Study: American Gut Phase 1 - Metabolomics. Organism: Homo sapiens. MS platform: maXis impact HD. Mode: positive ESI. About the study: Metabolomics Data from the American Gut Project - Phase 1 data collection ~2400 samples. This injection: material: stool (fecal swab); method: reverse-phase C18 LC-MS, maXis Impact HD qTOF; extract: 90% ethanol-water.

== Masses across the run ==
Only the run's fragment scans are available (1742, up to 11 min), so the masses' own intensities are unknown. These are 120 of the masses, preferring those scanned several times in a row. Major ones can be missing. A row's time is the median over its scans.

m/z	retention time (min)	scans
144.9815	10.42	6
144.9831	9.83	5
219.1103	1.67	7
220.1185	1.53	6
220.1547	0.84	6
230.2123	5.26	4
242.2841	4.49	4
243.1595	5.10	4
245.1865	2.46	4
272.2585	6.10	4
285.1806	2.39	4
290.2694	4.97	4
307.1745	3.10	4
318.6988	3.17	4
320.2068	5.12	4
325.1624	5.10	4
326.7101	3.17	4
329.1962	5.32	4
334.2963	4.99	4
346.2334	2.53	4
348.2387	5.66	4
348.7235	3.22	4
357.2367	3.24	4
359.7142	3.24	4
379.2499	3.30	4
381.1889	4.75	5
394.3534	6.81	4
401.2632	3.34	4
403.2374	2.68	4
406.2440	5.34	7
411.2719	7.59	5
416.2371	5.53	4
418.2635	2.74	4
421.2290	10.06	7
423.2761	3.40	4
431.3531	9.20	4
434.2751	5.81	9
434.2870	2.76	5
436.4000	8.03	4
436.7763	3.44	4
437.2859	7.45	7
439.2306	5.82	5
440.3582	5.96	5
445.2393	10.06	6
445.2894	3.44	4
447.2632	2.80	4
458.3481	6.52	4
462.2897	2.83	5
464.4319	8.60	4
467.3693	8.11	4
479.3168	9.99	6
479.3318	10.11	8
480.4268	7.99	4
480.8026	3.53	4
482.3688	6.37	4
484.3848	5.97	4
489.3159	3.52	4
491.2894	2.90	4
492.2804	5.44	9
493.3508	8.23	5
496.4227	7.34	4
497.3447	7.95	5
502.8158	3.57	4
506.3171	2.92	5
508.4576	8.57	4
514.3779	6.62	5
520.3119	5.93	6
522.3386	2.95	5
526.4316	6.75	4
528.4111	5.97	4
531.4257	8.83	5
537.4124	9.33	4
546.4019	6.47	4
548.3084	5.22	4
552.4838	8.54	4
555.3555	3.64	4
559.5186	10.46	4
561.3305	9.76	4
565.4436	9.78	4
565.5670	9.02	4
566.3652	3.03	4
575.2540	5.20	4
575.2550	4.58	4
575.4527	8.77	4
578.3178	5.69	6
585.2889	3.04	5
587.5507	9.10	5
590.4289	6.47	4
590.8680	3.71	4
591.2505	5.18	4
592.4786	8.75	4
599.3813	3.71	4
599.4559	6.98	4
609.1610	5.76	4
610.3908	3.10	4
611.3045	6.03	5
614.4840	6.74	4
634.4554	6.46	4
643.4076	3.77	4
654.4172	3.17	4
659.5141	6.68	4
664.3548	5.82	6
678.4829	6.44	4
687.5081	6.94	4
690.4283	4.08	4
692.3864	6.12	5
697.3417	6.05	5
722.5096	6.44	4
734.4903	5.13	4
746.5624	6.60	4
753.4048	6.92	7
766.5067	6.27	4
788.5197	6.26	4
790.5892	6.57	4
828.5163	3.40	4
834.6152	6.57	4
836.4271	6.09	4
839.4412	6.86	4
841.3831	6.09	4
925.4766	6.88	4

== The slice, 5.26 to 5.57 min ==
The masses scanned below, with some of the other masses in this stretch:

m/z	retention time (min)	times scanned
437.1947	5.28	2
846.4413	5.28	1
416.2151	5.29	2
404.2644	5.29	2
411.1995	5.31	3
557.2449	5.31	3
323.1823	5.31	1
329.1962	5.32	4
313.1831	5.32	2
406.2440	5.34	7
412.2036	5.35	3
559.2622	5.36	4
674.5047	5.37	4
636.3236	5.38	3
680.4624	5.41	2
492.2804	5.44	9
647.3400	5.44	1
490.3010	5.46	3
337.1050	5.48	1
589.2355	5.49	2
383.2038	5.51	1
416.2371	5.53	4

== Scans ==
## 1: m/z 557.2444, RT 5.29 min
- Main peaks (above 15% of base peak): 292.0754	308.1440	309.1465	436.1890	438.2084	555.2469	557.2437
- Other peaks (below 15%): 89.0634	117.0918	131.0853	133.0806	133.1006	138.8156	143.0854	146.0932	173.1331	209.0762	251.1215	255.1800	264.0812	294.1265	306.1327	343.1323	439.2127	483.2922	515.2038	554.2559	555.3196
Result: Tentative composition C33H34FN2O5+. (p = 0.60).
Fragment ions:
  131.0853 C10H11+
  209.0762 C15H10F+
  251.1215 C18H16F+
  306.1327 C16H20NO5+
  557.2437 C33H34FN2O5+ (precursor)
Structure candidates, most likely first:
  8% CC(C)c1c(C(=O)Nc2ccccc2)c(-c2ccccc2)c(-c2ccc(F)cc2)n1CCC(O)CC(=O)CC(=O)O as [M+H]+
  5% CC(C)C1(C(=O)Nc2ccccc2)C(=O)N(CCC(O)CC(O)CC(=O)O)C(c2ccc(F)cc2)=C1c1ccccc1 as [M+H-H2O]+
  3% CC(C)c1c(C(=O)Nc2ccccc2)c(-c2cccc(O)c2)c(-c2ccc(F)cc2)n1CCC1CC(O)CC(=O)O1 as [M+H]+ (in silico)
  3% CC(C)c1c(C(=O)Nc2ccccc2)c(-c2cccc(O)c2)c(-c2ccc(F)cc2)n1CCC(O)CC=CC(=O)O as [M+H]+ (in silico)
  81% other

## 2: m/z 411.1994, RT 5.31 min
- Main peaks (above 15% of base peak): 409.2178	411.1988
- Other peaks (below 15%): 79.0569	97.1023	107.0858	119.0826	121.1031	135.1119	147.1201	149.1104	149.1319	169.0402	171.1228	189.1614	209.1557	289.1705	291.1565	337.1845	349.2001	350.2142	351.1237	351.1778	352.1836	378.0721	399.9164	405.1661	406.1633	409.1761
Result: Likely formula C19H32O8 ([M+Na]+, ion C19H32NaO8+). (p = 0.86).
Fragment ions:
  107.0858 C8H11+
  149.1319 C11H17+
  291.1565 C15H24NaO4+
  337.1845 C15H29O8+ loss of C4H3Na
  351.1778 C17H28NaO6+ loss of C2H4O2
  411.1988 C19H32NaO8+ (precursor)

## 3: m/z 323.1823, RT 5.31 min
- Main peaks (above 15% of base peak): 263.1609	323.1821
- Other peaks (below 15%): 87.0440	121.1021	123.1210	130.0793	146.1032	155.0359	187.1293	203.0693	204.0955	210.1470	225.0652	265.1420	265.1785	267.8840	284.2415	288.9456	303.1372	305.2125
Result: Tentative composition C16H28NaO5+. A better scan would help confirm this.

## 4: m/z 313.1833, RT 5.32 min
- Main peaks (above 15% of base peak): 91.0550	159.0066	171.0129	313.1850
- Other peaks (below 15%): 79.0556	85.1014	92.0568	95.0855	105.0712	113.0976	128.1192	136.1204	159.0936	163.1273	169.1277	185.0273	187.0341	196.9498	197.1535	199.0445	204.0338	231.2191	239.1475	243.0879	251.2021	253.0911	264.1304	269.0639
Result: Low-mass fragments fit 95.0855 C7H11+, 91.0550 C7H7+, 85.1014 C6H13+. Formula: undetermined. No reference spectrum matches.

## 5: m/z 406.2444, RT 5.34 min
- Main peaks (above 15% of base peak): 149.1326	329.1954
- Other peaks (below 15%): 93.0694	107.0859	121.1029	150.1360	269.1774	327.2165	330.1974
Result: Appears at about the same time as scan 2, and together they fit one molecule, C19H32O8, as [M+Na]+ there and [M+NH4]+ here. So this ion is probably C19H36NO8+.
Fragment ions:
  93.0694 C7H9+
  107.0859 C8H11+
  149.1326 C11H17+
  269.1774 C18H23NO+•
  327.2165 C18H31O5+ loss of CH5NO3
  329.1954 C17H29O6+ loss of C2H7NO2

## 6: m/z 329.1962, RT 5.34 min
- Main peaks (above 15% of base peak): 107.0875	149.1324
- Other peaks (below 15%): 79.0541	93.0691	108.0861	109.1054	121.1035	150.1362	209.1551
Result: Likely formula C17H28O6 ([M+H]+, ion C17H29O6+). A better scan would help confirm this. (p = 0.78).
Fragment ions:
  79.0541 C6H7+
  93.0691 C7H9+
  149.1324 C11H17+

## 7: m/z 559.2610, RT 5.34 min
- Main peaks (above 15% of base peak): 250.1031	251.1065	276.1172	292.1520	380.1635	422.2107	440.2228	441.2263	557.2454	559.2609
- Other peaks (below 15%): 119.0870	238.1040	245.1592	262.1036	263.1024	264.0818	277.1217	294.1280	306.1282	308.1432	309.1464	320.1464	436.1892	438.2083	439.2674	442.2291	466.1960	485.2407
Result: Likely formula C33H35FN2O5 ([M+H]+, ion C33H36FN2O5+). (p = 0.94). Class: Pyrroles.
Fragment ions:
  119.0870 C6H12FO+
  250.1031 C17H13FN+
  262.1036 C18H13FN+
  276.1172 C19H15FN+
  292.1520 C16H22NO4+
  309.1464 C20H21O3+
  559.2609 C33H36FN2O5+ (precursor)

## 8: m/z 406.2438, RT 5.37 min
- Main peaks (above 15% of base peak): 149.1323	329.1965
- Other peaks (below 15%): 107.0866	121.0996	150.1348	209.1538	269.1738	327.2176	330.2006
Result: Elutes with scan 2, and the two masses fit one molecule, C19H32O8, as [M+Na]+ there and [M+NH4]+ here. That would make the ion C19H36NO8+.
Fragment ions:
  149.1323 C11H17+
  209.1538 C13H21O2+
  269.1738 C15H25O4+
  327.2176 C18H31O5+ loss of CH5NO3
  329.1965 C17H29O6+ loss of C2H7NO2

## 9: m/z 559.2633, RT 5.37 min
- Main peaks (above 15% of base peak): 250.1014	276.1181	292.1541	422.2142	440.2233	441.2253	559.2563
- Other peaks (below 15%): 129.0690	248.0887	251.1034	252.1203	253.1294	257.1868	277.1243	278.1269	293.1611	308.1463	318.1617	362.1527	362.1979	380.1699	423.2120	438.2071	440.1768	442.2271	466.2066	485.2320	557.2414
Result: Likely formula C33H35FN2O5 ([M+H]+, ion C33H36FN2O5+). (p = 0.80).
Fragment ions:
  129.0690 C10H9+
  250.1014 C17H13FN+
  257.1868 C13H25N2O3+
  276.1181 C19H15FN+
  423.2120 C30H28FO+
  466.2066 C30H27FN2O2+•
  485.2320 C31H33O5+ loss of C2H3FN2
  559.2563 C33H36FN2O5+ (precursor)

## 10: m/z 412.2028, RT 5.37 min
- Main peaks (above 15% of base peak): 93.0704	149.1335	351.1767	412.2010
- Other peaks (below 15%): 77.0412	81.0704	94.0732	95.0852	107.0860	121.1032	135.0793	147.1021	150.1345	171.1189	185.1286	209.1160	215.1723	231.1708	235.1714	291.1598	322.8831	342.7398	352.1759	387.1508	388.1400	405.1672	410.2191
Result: Tentative composition C19H32NaO8+. The selected precursor is its M+1 isotope peak.

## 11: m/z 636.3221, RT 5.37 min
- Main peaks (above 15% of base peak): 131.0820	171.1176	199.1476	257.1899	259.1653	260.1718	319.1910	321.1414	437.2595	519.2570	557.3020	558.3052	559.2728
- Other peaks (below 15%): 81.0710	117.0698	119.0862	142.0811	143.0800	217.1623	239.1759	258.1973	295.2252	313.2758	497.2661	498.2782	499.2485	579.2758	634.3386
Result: Low-mass fragments fit 119.0862 C9H11+, 117.0698 C9H9+. Formula: undetermined. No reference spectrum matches.

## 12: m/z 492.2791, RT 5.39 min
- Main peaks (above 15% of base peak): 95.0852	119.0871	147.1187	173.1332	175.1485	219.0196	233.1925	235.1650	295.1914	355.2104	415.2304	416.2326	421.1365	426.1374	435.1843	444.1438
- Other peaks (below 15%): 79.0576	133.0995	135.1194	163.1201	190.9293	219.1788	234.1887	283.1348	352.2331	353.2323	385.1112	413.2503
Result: Composition C23H42NO10+; not identified further. A better scan would help confirm this. Much of the strong signal is not assigned to this ion.

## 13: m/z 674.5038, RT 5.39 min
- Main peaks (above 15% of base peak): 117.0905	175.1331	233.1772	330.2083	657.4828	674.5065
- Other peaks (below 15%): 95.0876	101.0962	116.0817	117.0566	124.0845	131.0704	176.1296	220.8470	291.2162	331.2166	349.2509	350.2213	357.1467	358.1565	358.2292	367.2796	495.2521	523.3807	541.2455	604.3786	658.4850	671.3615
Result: Tentative composition C33H72NO12+. A better scan would help confirm this. (p = 0.59).
Fragment ions:
  101.0962 C6H13O+
  117.0905 C6H13O2+
  131.0704 C6H11O3+
  175.1331 C9H19O3+
  233.1772 C15H23NO+•
  291.2162 C15H31O5+
  349.2509 C25H33O+
  350.2213 C24H30O2+•
  674.5065 C33H72NO12+ (precursor)

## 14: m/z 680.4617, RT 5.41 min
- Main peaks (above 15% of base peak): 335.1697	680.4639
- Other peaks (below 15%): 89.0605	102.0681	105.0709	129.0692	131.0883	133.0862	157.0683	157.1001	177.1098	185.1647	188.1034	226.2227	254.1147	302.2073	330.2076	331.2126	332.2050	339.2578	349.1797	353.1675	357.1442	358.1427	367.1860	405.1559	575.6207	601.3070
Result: Low-mass fragments fit 157.1001 C12H13+, 129.0692 C10H9+. Formula: undetermined. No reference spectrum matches.

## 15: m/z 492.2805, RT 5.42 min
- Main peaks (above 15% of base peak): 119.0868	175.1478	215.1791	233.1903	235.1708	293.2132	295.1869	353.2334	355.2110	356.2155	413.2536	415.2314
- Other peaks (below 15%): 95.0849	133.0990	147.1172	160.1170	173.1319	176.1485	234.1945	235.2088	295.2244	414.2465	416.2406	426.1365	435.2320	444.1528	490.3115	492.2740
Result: Composition C23H42NO10+; not identified further. (p = 0.94).
Fragment ions:
  95.0849 C7H11+
  147.1172 C11H15+
  173.1319 C13H17+
  175.1478 C13H19+
  215.1791 C16H23+
  233.1903 C16H25O+
  293.2132 C21H27N+•
  295.2244 C18H31O3+
  353.2334 C20H33O5+
  355.2110 C19H31O6+
  413.2536 C22H37O7+ loss of CH5NO3
  414.2465 C21H36NO7+ loss of C2H6O3
  415.2314 C21H35O8+ loss of C2H7NO2
  492.2740 C23H42NO10+ (precursor)

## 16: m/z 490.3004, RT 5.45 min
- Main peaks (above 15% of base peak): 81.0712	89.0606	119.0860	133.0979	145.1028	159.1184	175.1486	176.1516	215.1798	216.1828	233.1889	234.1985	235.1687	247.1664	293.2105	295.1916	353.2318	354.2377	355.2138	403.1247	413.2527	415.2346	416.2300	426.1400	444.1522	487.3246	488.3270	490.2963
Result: Tentative composition C24H44NO9+. A better scan would help confirm this. (p = 0.75).
Fragment ions:
  119.0860 C9H11+
  175.1486 C13H19+
  215.1798 C16H23+
  233.1889 C16H25O+
  234.1985 C16H26O+•
  235.1687 C15H23O2+
  293.2105 C18H29O3+
  295.1916 C17H27O4+
  353.2318 C20H33O5+
  355.2138 C22H29NO3+•
  413.2527 C22H37O7+ loss of C2H7NO2
  490.2963 C24H44NO9+ (precursor)

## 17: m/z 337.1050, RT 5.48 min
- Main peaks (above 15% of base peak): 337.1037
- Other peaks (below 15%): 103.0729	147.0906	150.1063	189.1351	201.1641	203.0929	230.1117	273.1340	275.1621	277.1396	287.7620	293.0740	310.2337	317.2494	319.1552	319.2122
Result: Tentative composition C18H18NaO5+. A better scan would help confirm this.

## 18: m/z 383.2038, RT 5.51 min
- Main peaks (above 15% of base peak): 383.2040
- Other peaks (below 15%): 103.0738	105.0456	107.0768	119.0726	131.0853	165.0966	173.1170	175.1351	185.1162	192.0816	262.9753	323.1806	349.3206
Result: Tentative composition C18H32NaO7+. A better scan would help confirm this.

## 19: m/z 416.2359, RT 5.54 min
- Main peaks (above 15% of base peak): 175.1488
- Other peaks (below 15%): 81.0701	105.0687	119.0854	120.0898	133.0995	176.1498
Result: Tentatively Cc1cc(C(C)(C)C)cc(C)c1CN1CCN(c2ccc(S(N)(=O)=O)cc2)CC1 (C23H33N3O2S, [M+H]+). (p = 0.51).
Fragment ions:
  81.0701 C6H9+
  105.0687 C8H9+
  119.0854 C9H11+
  175.1488 C13H19+
Structure candidates for C23H33N3O2S [M+H]+, most likely first:
  51% Cc1cc(C(C)(C)C)cc(C)c1CN1CCN(c2ccc(S(N)(=O)=O)cc2)CC1
  49% other

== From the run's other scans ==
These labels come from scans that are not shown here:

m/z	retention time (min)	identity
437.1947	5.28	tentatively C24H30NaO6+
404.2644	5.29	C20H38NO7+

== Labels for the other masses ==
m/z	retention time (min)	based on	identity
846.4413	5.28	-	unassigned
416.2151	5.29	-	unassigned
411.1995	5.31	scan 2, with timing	probably [M+Na]+ of the molecule that gives 406.2440 (C19H32O8)
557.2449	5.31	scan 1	tentatively C33H34FN2O5+
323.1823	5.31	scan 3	tentatively C16H28NaO5+
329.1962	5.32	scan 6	probably C17H28O6 [M+H]+
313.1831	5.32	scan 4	unassigned
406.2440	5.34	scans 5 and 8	probably C19H32O8 [M+NH4]+
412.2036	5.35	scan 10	perhaps an isotope peak of C19H32NaO8+
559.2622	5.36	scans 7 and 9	probably C33H35FN2O5 [M+H]+
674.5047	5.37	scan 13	tentatively C33H72NO12+
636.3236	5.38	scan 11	unassigned
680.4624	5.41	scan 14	unassigned
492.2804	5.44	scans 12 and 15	probably C23H42NO10+ (the spectrum may be mixed)
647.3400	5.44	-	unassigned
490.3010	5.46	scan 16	tentatively C24H44NO9+
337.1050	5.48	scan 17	tentatively C18H18NaO5+
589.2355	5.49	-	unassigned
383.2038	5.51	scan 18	tentatively C18H32NaO7+
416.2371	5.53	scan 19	tentatively Cc1cc(C(C)(C)C)cc(C)c1CN1CCN(c2ccc(S(N)(=O)=O)cc2)CC1, C23H33N3O2S [M+H]+

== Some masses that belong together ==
- At 5.34 min, 2 masses probably come from one molecule, C19H32O8: 406.2440 [M+NH4]+ and 411.1995 [M+Na]+.